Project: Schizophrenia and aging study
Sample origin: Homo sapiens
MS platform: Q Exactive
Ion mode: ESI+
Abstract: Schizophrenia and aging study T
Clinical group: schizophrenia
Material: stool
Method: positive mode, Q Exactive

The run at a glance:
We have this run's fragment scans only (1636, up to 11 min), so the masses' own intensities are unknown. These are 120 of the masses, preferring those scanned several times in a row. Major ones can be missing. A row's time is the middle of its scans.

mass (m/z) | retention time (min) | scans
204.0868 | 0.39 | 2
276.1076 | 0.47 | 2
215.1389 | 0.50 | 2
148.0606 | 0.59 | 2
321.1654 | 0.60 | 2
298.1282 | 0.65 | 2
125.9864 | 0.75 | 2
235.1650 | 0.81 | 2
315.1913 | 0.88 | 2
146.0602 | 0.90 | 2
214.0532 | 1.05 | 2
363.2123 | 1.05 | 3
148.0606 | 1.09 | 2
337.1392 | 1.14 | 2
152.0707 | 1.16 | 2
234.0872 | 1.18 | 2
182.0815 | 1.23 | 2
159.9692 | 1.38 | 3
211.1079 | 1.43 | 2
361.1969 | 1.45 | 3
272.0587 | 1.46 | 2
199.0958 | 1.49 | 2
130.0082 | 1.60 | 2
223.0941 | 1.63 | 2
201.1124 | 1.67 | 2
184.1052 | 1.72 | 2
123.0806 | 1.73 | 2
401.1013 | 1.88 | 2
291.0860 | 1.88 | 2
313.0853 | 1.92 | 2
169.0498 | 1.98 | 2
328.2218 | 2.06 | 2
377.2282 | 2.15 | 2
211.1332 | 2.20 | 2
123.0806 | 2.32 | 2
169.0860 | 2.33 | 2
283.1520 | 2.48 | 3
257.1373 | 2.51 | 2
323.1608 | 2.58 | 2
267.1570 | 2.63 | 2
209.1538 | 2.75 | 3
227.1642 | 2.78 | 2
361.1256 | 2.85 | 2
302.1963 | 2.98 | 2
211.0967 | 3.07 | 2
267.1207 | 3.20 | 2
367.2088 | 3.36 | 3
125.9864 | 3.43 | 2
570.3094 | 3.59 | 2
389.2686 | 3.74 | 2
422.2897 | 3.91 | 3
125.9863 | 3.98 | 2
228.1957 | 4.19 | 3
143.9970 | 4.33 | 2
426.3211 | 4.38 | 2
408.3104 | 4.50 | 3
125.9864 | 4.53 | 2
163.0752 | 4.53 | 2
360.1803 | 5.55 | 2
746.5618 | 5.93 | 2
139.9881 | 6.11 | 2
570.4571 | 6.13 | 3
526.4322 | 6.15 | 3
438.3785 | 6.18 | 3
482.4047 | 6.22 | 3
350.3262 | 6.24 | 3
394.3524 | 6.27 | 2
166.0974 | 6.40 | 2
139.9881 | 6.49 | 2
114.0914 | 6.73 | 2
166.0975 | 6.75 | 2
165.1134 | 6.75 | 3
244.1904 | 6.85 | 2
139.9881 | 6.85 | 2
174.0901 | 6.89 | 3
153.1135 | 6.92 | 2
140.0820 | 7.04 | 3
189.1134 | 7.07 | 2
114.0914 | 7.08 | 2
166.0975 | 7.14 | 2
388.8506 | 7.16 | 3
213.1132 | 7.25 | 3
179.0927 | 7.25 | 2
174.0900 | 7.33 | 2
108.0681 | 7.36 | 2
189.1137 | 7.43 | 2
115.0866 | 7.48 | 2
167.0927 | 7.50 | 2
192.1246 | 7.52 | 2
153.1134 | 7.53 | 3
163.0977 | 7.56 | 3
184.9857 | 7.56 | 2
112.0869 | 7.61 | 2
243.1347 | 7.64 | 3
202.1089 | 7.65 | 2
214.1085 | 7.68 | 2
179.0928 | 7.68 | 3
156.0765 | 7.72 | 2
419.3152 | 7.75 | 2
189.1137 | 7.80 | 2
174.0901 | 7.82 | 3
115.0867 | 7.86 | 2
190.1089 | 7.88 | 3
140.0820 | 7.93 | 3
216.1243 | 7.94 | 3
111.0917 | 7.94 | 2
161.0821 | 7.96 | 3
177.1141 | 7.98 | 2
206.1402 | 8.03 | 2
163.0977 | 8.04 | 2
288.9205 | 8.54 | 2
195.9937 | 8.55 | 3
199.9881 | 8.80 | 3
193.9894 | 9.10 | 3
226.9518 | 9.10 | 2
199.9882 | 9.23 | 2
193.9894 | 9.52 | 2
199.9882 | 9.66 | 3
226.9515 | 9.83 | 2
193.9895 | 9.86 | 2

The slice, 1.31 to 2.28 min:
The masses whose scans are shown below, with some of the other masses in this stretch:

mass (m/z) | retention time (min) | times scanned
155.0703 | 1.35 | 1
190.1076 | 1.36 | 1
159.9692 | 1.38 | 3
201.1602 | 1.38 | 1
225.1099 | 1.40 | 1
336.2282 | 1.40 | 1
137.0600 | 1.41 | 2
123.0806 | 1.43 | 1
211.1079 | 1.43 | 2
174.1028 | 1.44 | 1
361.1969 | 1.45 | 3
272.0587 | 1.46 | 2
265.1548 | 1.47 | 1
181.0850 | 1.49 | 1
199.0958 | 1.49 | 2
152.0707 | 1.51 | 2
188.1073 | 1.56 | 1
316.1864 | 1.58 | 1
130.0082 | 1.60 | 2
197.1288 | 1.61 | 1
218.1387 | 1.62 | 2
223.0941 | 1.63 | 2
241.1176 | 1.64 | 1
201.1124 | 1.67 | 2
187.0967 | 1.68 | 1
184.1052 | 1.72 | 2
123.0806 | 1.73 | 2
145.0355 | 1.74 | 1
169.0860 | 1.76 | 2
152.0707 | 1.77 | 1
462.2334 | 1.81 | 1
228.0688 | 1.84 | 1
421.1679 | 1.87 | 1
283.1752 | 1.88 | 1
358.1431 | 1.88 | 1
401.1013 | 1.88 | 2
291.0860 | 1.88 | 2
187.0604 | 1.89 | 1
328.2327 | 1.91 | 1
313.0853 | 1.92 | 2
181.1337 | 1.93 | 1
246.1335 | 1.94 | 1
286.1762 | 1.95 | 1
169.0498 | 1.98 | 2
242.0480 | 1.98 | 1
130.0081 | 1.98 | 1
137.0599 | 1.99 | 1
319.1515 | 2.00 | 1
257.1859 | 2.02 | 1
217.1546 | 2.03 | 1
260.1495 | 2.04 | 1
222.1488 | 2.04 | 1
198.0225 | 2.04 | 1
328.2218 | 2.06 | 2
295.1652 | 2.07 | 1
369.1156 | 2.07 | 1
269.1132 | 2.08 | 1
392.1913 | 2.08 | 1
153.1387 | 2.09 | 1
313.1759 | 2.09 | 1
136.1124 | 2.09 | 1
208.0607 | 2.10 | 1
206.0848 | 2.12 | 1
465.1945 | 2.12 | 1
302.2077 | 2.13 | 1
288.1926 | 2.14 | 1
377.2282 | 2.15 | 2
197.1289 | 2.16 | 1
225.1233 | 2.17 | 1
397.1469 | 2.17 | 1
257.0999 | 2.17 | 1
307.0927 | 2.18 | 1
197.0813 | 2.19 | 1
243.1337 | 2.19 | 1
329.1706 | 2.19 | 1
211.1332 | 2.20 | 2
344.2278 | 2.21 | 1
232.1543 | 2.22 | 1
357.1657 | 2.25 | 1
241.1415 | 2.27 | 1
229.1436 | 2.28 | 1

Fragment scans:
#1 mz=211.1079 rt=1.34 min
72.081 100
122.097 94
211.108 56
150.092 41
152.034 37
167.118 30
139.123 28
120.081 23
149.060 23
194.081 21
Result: Ion C10H15N2O3+, likely [M+H]+ of C10H14N2O3; structure open.
Ranked candidates for C10H14N2O3 [M+H]+:
- 12% NCCCCn1c(C=O)ccc1C(=O)O (in silico)
- 88% none of these
Assigned peaks:
- 72.081: C4H10N+
- 120.081: C8H10N+ loss of C2H5NO3
- 122.097: C8H12N+ loss of C2H3NO3
- 139.123: C8H15N2+ loss of C2O3
- 149.060: C9H9O2+ loss of CH6N2O
- 150.092: C9H12NO+ loss of CH3NO2
- 152.034: C7H6NO3+ loss of C3H9N
- 167.118: C9H15N2O+ loss of CO2
- 194.081: C10H12NO3+ loss of NH3
- 211.108: C10H15N2O3+ (precursor)

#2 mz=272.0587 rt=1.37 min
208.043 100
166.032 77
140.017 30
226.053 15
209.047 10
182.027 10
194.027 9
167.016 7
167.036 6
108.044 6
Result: Ion C11H14NO5S+, likely [M+H]+ of C11H13NO5S; structure open.
Ranked candidates for C11H13NO5S [M+H]+:
- 22% CC(=O)Nc1ccc(O)c(SCC(O)C(=O)O)c1 (in silico)
- 78% none of these
Assigned peaks:
- 108.044: C6H6NO+
- 140.017: C6H6NOS+
- 166.032: C8H8NOS+
- 167.016: C8H7O2S+
- 182.027: C8H8NO2S+ loss of C3H6O3
- 194.027: C9H8NO2S+ loss of C2H6O3
- 208.043: C10H10NO2S+ loss of CH2O2 + H2O
- 226.053: C10H12NO3S+ loss of CH2O2

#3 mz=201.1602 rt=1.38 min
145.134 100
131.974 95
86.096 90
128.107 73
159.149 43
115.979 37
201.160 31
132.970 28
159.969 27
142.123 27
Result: Ion C10H21N2O2+, likely [M+H]+ of C10H20N2O2; structure open. Class: Carboxylic acids and derivatives.
Ranked candidates for C10H20N2O2 [M+H]+:
- 15% CCC(=O)NCCCCCNC(C)=O (in silico)
- 85% none of these
Assigned peaks:
- 86.096: C5H12N+
- 128.107: C7H14NO+ loss of C3H7NO
- 142.123: C8H16NO+ loss of C2H5NO
- 145.134: C7H17N2O+ loss of C3H4O
- 159.149: C8H19N2O+ loss of C2H2O
- 201.160: C10H21N2O2+ (precursor)

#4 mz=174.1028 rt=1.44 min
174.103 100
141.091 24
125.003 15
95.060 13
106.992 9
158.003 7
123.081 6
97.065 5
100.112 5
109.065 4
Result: Small ions: 123.081 C8H11O+, 109.065 C7H9O+, 100.112 C6H14N+, 97.065 C6H9O+, 95.060 C5H7N2+. Formula: undetermined. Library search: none.

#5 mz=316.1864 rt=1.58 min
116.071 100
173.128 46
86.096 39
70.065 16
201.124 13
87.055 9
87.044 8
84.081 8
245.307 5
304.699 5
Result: Ion C14H26N3O5+, likely [M+H]+ of C14H25N3O5; structure open. Class: Carboxylic acids and derivatives.
Ranked candidates for C14H25N3O5 [M+H]+:
- 22% Ser-Ile-Pro, CCC(C)C(NC(=O)C(N)CO)C(=O)N1CCCC1C(=O)O
- 17% Ser-Leu-Pro, CC(C)CC(NC(=O)C(N)CO)C(=O)N1CCCC1C(=O)O
- 61% none of these
Assigned peaks:
- 70.065: C4H8N+
- 84.081: C5H10N+
- 86.096: C5H12N+
- 87.044: C4H7O2+
- 87.055: C3H7N2O+
- 116.071: C5H10NO2+
- 173.128: C8H17N2O2+
- 201.124: C9H17N2O3+

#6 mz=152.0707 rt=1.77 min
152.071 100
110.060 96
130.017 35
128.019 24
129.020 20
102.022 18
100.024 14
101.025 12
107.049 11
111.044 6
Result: [M+H]+ of C8H9NO2, probably Acetaminophen, CC(=O)Nc1ccc(O)cc1. Class: Phenols.
Ranked candidates for C8H9NO2 [M+H]+:
- 90% Acetaminophen, CC(=O)Nc1ccc(O)cc1
- 10% none of these
Assigned peaks:
- 107.049: C7H7O+ loss of CH3NO
- 110.060: C6H8NO+ loss of C2H2O
- 111.044: C6H7O2+ loss of C2H3N
- 152.071: C8H10NO2+ (precursor)

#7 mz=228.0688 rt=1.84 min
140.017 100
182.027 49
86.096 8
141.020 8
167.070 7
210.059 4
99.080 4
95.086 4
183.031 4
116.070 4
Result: Ion C10H14NO3S+, likely [M+H]+ of C10H13NO3S; structure open.
Assigned peaks:
- 95.086: C7H11+
- 99.080: C6H11O+
- 140.017: C6H6NOS+ loss of C4H8O2
- 167.070: C9H11O3+ loss of CH3NS
- 182.027: C8H8NO2S+ loss of C2H6O
- 210.059: C10H12NO2S+ loss of H2O

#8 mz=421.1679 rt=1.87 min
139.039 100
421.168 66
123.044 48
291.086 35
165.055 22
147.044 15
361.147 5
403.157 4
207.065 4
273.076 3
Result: Ion C16H30NaO11+, likely [M+Na]+ of C16H30O11; structure open. Class: Organooxygen compounds. Another ion of the same compound would help confirm this.
Assigned peaks:
- 123.044: C7H7O2+
- 139.039: C7H7O3+
- 147.044: C9H7O2+
- 165.055: C9H9O3+
- 361.147: C14H26NaO9+ loss of C2H4O2
- 421.168: C16H30NaO11+ (precursor)

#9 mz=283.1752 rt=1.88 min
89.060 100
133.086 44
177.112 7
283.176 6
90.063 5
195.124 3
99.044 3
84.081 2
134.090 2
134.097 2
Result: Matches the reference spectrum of Hexaethylene glycol. Formula C12H26O7, ion [M+H]+, structure OCCOCCOCCOCCOCCOCCO. Class: Organooxygen compounds.
Assigned peaks:
- 89.060: C4H9O2+ from *CCOCCO
- 133.086: C6H13O3+ from *CCOCCOCCO
- 177.112: C8H17O4+ from *CCOCCOCCOCCO
- 283.176: C12H27O7+ (precursor)

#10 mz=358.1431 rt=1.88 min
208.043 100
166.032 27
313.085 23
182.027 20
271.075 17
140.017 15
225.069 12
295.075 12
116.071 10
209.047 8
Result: Mass differences fit C2H7N to 313.085. Small ions: 116.071 C5H10NO2+. Formula candidates: C15H24N3O5S+, score 0.49. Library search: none.

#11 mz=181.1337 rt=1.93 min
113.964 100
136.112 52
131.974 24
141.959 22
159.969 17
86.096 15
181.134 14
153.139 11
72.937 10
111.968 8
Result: Ion C10H17N2O+, likely [M+H]+ of C10H16N2O; structure open. Some main peaks are unassigned, so the spectrum may be mixed.

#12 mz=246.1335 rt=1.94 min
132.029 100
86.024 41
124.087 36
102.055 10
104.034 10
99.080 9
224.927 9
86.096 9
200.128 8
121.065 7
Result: Ion C11H20NO5+, likely [M+H]+ of C11H19NO5; structure open. Class: Carboxylic acids and derivatives.
Ranked candidates for C11H19NO5 [M+H]+:
- 21% CCCCCC(=O)CC(NCC(=O)O)C(=O)O (in silico)
- 79% none of these
Assigned peaks:
- 86.024: C3H4NO2+
- 86.096: C5H12N+
- 99.080: C6H11O+
- 102.055: C4H8NO2+
- 104.034: C3H6NO3+
- 121.065: C8H9O+
- 132.029: C4H6NO4+
- 200.128: C10H18NO3+ loss of CH2O2

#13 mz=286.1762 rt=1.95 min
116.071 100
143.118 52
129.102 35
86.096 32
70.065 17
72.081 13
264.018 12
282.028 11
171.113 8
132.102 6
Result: Level 3: related to the [M+H]+ ion of Leucylproline, CC(C)CC(N)C(=O)N1CCCC1C(=O)O, with +C2H3NO (+57.0215 Da). That gives C13H23N3O4 ([M+H]+). The link is tentative.
Assigned peaks:
- 70.065: C4H8N+
- 72.081: C4H10N+
- 86.096: C5H12N+
- 116.071: C5H10NO2+
- 129.102: C6H13N2O+
- 132.102: C6H14NO2+
- 143.118: C7H15N2O+

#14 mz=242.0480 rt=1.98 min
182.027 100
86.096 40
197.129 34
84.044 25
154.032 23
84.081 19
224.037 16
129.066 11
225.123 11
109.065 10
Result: Ion C10H12NO4S+, likely [M+H]+ of C10H11NO4S; structure open.
Assigned peaks:
- 84.044: C4H6NO+
- 109.065: C7H9O+
- 154.032: C7H8NOS+ loss of C3H4O3
- 182.027: C8H8NO2S+ loss of C2H4O2
- 224.037: C10H10NO3S+ loss of H2O

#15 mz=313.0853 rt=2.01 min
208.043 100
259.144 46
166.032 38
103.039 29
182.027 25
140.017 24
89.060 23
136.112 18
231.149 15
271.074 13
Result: [M+H]+ of C13H16N2O5S; best candidate, uncertain: Acetaminophen mercapturate, CC(=O)Nc1ccc(O)c(SCC(NC(C)=O)C(=O)O)c1. Class: Carboxylic acids and derivatives.
Ranked candidates for C13H16N2O5S [M+H]+:
- 63% Acetaminophen mercapturate, CC(=O)Nc1ccc(O)c(SCC(NC(C)=O)C(=O)O)c1
- 5% CC(=O)Nc1ccc(O)cc1SCC(NC(C)=O)C(=O)O
- 32% none of these
Assigned peaks:
- 89.060: C4H9O2+
- 103.039: C4H7O3+
- 136.112: C9H14N+
- 140.017: C6H6NOS+
- 166.032: C8H8NOS+
- 182.027: C8H8NO2S+
- 208.043: C10H10NO2S+
- 271.074: C11H15N2O4S+ loss of C2H2O

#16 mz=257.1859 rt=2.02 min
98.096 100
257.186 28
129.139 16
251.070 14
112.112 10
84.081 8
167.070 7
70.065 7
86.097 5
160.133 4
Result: Ion C13H25N2O3+, likely [M+H]+ of C13H24N2O3; structure open. Class: Carboxylic acids and derivatives.
Assigned peaks:
- 70.065: C4H8N+
- 84.081: C5H10N+
- 86.097: C5H12N+
- 98.096: C6H12N+
- 112.112: C7H14N+
- 129.139: C7H17N2+
- 160.133: C8H18NO2+ loss of C5H7NO
- 257.186: C13H25N2O3+ (precursor)

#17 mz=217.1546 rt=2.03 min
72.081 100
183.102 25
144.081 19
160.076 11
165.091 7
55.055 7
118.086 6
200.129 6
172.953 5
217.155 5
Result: Ion C10H21N2O3+, likely [M+H]+ of C10H20N2O3; structure open. Class: Carboxylic acids and derivatives.
Assigned peaks:
- 55.055: C4H7+
- 72.081: C4H10N+
- 118.086: C5H12NO2+ loss of C5H9NO
- 200.129: C10H18NO3+ loss of NH3
- 217.155: C10H21N2O3+ (precursor)

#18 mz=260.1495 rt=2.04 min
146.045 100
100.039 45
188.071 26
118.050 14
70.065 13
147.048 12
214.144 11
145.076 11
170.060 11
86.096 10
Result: Ion C12H22NO5+, likely [M+H]+ of C12H21NO5; structure open. Class: Carboxylic acids and derivatives.
Assigned peaks:
- 70.065: C4H8N+
- 86.096: C5H12N+
- 100.039: C4H6NO2+
- 118.050: C4H8NO3+
- 146.045: C5H8NO4+
- 214.144: C11H20NO3+ loss of CH2O2

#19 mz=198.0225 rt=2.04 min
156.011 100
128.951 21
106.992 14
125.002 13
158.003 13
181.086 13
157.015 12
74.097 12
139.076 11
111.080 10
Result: Mass differences fit C2H2O to 156.011. Formula candidates: C8H8NO3S+, score 0.12. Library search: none.

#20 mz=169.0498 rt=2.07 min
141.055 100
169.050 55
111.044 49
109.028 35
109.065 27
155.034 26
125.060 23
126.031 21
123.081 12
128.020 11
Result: Ion formula C8H9O4+; adduct and structure open.
Assigned peaks:
- 109.028: C6H5O2+ loss of C2H4O2
- 111.044: C6H7O2+ loss of C2H2O2
- 125.060: C7H9O2+ loss of CO2
- 126.031: C6H6O3+•
- 141.055: C7H9O3+ loss of CO
- 155.034: C7H7O4+ loss of CH2
- 169.050: C8H9O4+ (precursor)

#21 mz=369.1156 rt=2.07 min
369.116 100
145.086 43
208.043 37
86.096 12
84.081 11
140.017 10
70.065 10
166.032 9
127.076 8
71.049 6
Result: Small ions: 145.086 C7H13O3+, 127.076 C7H11O2+, 86.096 C5H12N+, 84.081 C5H10N+, 71.049 C4H7O+, 70.065 C4H8N+. Commonly read as 86.096 (leucine or isoleucine immonium), 84.081 (lysine or pipecolate immonium), 70.065 (proline immonium), though other structures fit. Formula: undetermined. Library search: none.

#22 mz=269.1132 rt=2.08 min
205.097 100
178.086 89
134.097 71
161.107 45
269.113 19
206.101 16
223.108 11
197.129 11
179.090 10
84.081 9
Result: Ion C12H17N2O5+, likely [M+H]+ of C12H16N2O5; structure open. Class: Carboxylic acids and derivatives.
Ranked candidates for C12H16N2O5 [M+H]+:
- 18% NC(CCCCn1c(C=O)ccc1C(=O)O)C(=O)O (in silico)
- 82% none of these
Assigned peaks:
- 84.081: C5H10N+
- 134.097: C9H12N+
- 161.107: C10H13N2+
- 178.086: C10H12NO2+ loss of C2H5NO3
- 197.129: C10H17N2O2+ loss of C2O3
- 205.097: C11H13N2O2+ loss of CH2O2 + H2O
- 223.108: C11H15N2O3+ loss of CH2O2
- 269.113: C12H17N2O5+ (precursor)

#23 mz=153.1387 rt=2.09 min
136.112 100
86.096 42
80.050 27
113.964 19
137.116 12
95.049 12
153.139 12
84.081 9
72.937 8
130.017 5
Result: Ion formula C9H17N2+; adduct and structure open.
Assigned peaks:
- 80.050: C5H6N+ loss of C4H11N
- 84.081: C5H10N+ loss of C4H7N
- 86.096: C5H12N+ loss of C4H5N
- 136.112: C9H14N+ loss of NH3
- 153.139: C9H17N2+ (precursor)

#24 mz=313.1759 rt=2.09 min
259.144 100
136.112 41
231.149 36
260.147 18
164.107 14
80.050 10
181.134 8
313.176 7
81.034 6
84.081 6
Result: Best ion formula, uncertain: C15H25N2O5+. Another ion of the same compound would help confirm this.
Assigned peaks:
- 80.050: C5H6N+
- 81.034: C5H5O+
- 84.081: C5H10N+
- 136.112: C9H14N+
- 164.107: C10H14NO+
- 181.134: C10H17N2O+
- 231.149: C14H19N2O+
- 259.144: C15H19N2O2+ loss of 3 H2O
- 313.176: C15H25N2O5+ (precursor)

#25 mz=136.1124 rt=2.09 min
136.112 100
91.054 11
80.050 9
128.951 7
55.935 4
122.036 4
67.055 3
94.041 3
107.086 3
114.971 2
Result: Ion formula C9H14N+; adduct and structure open.
Assigned peaks:
- 67.055: C5H7+ loss of C4H7N
- 80.050: C5H6N+ loss of C4H8
- 91.054: C7H7+ loss of C2H7N
- 107.086: C8H11+ loss of CH3N
- 136.112: C9H14N+ (precursor)

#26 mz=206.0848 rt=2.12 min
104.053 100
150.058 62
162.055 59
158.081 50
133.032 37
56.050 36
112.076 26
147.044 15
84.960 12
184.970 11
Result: [M+H]+ of C8H15NO3S, probably N-propanoyl-methionine, CCC(=O)NC(CCSC)C(=O)O. Class: Carboxylic acids and derivatives.
Ranked candidates for C8H15NO3S [M+H]+:
- 74% N-propanoyl-methionine, CCC(=O)NC(CCSC)C(=O)O
- 26% none of these
Assigned peaks:
- 56.050: C3H6N+
- 104.053: C4H10NS+
- 112.076: C6H10NO+ loss of C2H6O2S
- 133.032: C5H9O2S+ from *C(CCSC)C(=O)O
- 150.058: C5H12NO2S+ from *NC(CCSC)C(=O)O
- 158.081: C7H12NO3+ loss of CH4S

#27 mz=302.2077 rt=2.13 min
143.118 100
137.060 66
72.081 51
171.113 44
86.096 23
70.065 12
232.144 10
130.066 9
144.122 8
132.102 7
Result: Ion C14H28N3O4+, likely [M+H]+ of C14H27N3O4; structure open.
Ranked candidates for C14H27N3O4 [M+H]+:
- 19% Ala-Val-Leu, CC(C)CC(NC(=O)C(NC(=O)C(C)N)C(C)C)C(=O)O
- 9% Ala-Val-Ile, CCC(C)C(NC(=O)C(NC(=O)C(C)N)C(C)C)C(=O)O
- 72% none of these
Assigned peaks:
- 70.065: C4H8N+
- 72.081: C4H10N+
- 86.096: C5H12N+
- 130.066: C9H8N+
- 132.102: C6H14NO2+
- 137.060: C8H9O2+
- 143.118: C7H15N2O+
- 171.113: C8H15N2O2+
- 232.144: C13H18N3O+

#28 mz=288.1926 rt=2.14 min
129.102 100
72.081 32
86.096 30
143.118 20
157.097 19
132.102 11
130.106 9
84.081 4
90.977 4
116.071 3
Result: Ion C13H26N3O4+, likely [M+H]+ of C13H25N3O4; structure open. Class: Carboxylic acids and derivatives.
Ranked candidates for C13H25N3O4 [M+H]+:
- 32% Gly-Val-Leu, CC(C)CC(NC(=O)C(NC(=O)CN)C(C)C)C(=O)O
- 7% Gly-Val-Ile, CCC(C)C(NC(=O)C(NC(=O)CN)C(C)C)C(=O)O
- 61% none of these
Assigned peaks:
- 72.081: C4H10N+
- 84.081: C5H10N+
- 86.096: C5H12N+
- 129.102: C6H13N2O+
- 132.102: C6H14NO2+
- 143.118: C7H15N2O+
- 157.097: C7H13N2O2+

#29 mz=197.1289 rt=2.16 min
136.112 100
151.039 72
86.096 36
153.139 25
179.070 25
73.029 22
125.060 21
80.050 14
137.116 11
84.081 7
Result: Best ion formula, uncertain: C10H17N2O2+. This spectrum alone may not be enough to confirm it.
Ranked candidates for C10H16N2O2 [M+H]+:
- 27% alpha-Amino-1H-pyrrole-1-hexanoic acid, NC(CCCCn1cccc1)C(=O)O
- 73% none of these
Assigned peaks:
- 73.029: C3H5O2+
- 80.050: C5H6N+
- 84.081: C5H10N+
- 86.096: C5H12N+
- 125.060: C7H9O2+ loss of C3H8N2
- 136.112: C9H14N+ loss of CH3NO2
- 153.139: C9H17N2+ loss of CO2

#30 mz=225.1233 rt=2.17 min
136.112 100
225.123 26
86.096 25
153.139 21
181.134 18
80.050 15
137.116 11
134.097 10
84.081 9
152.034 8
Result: Ion C11H17N2O3+, likely [M+H]+ of C11H16N2O3; structure open.
Ranked candidates for C11H16N2O3 [M+H]+:
- 12% NCCCCCn1c(C=O)ccc1C(=O)O (in silico)
- 88% none of these
Assigned peaks:
- 80.050: C5H6N+
- 84.081: C5H10N+
- 86.096: C5H12N+
- 134.097: C9H12N+ loss of C2H5NO3
- 136.112: C9H14N+ loss of C2H3NO3
- 152.034: C7H6NO3+ loss of C4H11N
- 153.139: C9H17N2+ loss of C2O3
- 181.134: C10H17N2O+ loss of CO2
- 225.123: C11H17N2O3+ (precursor)

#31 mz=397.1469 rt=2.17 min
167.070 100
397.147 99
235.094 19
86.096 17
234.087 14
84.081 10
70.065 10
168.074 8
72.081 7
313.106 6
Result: Mass differences fit C6H10O5 to 235.094. Small ions: 86.096 C5H12N+, 84.081 C5H10N+, 72.081 C4H10N+, 70.065 C4H8N+. Commonly read as 86.096 (leucine or isoleucine immonium), though other structures fit. Formula: undetermined. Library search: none.

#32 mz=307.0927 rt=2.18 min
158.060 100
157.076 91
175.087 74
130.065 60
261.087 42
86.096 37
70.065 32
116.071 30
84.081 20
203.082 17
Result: Ion C14H15N2O6+, likely [M+H]+ of C14H14N2O6; structure open.
Assigned peaks:
- 70.065: C4H8N+
- 84.081: C5H10N+
- 116.071: C5H10NO2+
- 130.065: C9H8N+
- 157.076: C10H9N2+
- 158.060: C10H8NO+
- 175.087: C10H11N2O+
- 203.082: C11H11N2O2+
- 261.087: C13H13N2O4+ loss of CH2O2

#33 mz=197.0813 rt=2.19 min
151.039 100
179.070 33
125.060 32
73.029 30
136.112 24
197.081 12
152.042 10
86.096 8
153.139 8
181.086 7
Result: Ion C10H13O4+, likely [M+H]+ of C10H12O4; structure open. Class: Organooxygen compounds.
Ranked candidates for C10H12O4 [M+H]+:
- 12% beta-Hydroxypropiovanillone, COc1cc(C(=O)CCO)ccc1O
- 88% none of these
Assigned peaks:
- 73.029: C3H5O2+
- 125.060: C7H9O2+ loss of C3H4O2
- 151.039: C8H7O3+ loss of C2H6O
- 179.070: C10H11O3+ loss of H2O
- 197.081: C10H13O4+ (precursor)

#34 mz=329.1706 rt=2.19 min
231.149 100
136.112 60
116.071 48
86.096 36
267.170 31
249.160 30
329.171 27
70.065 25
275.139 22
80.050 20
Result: Ion C15H25N2O6+, likely [M+H]+ of C15H24N2O6; structure open.
Ranked candidates for C15H24N2O6 [M+H]+:
- 11% CC(C)CC(NC(=O)CC(O)C=O)C(=O)N1CCCC1C(=O)O
- 89% none of these
Assigned peaks:
- 70.065: C4H8N+
- 80.050: C5H6N+
- 86.096: C5H12N+
- 116.071: C5H10NO2+
- 136.112: C9H14N+
- 231.149: C14H19N2O+
- 249.160: C14H21N2O2+ loss of CH4O4
- 267.170: C14H23N2O3+ loss of CH2O3
- 275.139: C15H19N2O3+ loss of 3 H2O
- 329.171: C15H25N2O6+ (precursor)

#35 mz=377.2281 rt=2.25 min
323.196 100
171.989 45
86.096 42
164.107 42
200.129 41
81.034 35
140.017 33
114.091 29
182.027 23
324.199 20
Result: Ion C17H33N2O7+, likely [M+H]+ of C17H32N2O7; structure open.
Assigned peaks:
- 81.034: C5H5O+
- 86.096: C5H12N+
- 114.091: C6H12NO+
- 164.107: C10H14NO+
- 200.129: C10H18NO3+
- 323.196: C17H27N2O4+ loss of 3 H2O

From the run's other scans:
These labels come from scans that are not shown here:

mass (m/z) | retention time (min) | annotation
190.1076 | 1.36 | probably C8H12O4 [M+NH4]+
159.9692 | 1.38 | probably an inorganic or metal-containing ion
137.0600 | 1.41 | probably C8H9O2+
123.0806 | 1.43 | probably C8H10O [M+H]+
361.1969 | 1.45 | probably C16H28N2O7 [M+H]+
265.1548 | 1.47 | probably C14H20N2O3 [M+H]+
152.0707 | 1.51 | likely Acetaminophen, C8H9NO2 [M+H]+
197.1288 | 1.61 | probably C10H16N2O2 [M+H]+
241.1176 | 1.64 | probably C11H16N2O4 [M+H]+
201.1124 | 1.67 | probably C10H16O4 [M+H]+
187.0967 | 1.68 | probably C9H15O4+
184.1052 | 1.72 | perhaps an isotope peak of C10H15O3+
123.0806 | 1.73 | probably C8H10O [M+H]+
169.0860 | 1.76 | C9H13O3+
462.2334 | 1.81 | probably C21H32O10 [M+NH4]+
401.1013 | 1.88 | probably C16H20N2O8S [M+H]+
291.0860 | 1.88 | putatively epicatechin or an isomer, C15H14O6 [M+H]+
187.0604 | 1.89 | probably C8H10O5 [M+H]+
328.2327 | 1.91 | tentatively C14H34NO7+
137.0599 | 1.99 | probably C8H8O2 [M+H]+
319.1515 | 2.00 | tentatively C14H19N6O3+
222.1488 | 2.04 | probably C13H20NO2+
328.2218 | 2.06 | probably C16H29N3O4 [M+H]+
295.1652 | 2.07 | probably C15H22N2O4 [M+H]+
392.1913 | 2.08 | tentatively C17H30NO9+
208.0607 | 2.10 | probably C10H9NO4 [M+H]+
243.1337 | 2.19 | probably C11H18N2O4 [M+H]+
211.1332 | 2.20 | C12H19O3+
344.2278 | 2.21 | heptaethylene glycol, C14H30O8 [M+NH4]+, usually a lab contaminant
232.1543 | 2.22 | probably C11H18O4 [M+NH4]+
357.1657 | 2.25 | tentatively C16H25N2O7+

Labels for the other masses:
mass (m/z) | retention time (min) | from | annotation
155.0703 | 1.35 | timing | probably [M+H-H2O]+ of the molecule that gives 190.1076 (C8H12O4)
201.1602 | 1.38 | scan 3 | probably C10H20N2O2 [M+H]+
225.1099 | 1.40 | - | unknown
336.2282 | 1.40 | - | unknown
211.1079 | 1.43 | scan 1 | probably C10H14N2O3 [M+H]+
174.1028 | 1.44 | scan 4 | unknown
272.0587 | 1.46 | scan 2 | probably C11H13NO5S [M+H]+
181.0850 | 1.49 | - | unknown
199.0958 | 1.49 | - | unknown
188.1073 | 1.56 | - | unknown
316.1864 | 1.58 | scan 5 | probably C14H25N3O5 [M+H]+
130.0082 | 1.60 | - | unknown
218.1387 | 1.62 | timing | probably [M+NH4]+ of the molecule that gives 201.1124 (C10H16O4)
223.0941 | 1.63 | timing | probably [M+Na]+ of the molecule that gives 201.1124 (C10H16O4)
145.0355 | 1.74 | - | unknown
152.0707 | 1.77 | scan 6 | likely Acetaminophen, C8H9NO2 [M+H]+
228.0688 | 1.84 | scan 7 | probably C10H13NO3S [M+H]+
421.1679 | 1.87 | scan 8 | probably C16H30O11 [M+Na]+
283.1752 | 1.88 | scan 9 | putatively Hexaethylene glycol, C12H26O7 [M+H]+, usually a lab contaminant
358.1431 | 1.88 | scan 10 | unknown
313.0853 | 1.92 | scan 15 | tentatively Acetaminophen mercapturate, C13H16N2O5S [M+H]+
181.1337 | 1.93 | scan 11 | probably C10H16N2O [M+H]+ (the spectrum may be mixed)
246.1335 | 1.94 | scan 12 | probably C11H19NO5 [M+H]+
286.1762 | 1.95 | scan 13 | probably C13H23N3O4 [M+H]+
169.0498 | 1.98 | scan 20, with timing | probably [M+H-H2O]+ of the molecule that gives 187.0604 (C8H10O5)
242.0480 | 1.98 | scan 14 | probably C10H11NO4S [M+H]+
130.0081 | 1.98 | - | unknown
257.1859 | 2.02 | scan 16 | probably C13H24N2O3 [M+H]+
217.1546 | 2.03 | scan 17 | probably C10H20N2O3 [M+H]+
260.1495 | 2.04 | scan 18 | probably C12H21NO5 [M+H]+
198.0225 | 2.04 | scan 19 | unknown
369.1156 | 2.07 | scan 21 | unknown
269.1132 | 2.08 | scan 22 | probably C12H16N2O5 [M+H]+
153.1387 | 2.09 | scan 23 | C9H17N2+
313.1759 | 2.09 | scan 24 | tentatively C15H25N2O5+
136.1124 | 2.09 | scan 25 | C9H14N+
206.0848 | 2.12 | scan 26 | likely N-propanoyl-methionine, C8H15NO3S [M+H]+
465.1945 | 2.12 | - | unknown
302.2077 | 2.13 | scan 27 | probably C14H27N3O4 [M+H]+
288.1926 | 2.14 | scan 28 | probably C13H25N3O4 [M+H]+
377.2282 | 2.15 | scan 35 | probably C17H32N2O7 [M+H]+
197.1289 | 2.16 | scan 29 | tentatively C10H17N2O2+
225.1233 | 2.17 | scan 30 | probably C11H16N2O3 [M+H]+
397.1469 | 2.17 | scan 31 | unknown
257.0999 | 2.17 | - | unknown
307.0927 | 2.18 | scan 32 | probably C14H14N2O6 [M+H]+
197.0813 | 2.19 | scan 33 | probably C10H12O4 [M+H]+
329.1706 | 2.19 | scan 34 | probably C15H24N2O6 [M+H]+
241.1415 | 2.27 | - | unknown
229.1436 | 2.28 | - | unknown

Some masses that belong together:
- At 1.36 min, 2 masses probably come from one molecule, C8H12O4: 190.1076 [M+NH4]+ and 155.0703 [M+H-H2O]+.
- At 1.67 min, 3 masses probably come from one molecule, C10H16O4: 201.1124 [M+H]+, 223.0941 [M+Na]+ and 218.1387 [M+NH4]+.
- At 1.89 min, 2 masses probably come from one molecule, C8H10O5: 187.0604 [M+H]+ and 169.0498 [M+H-H2O]+.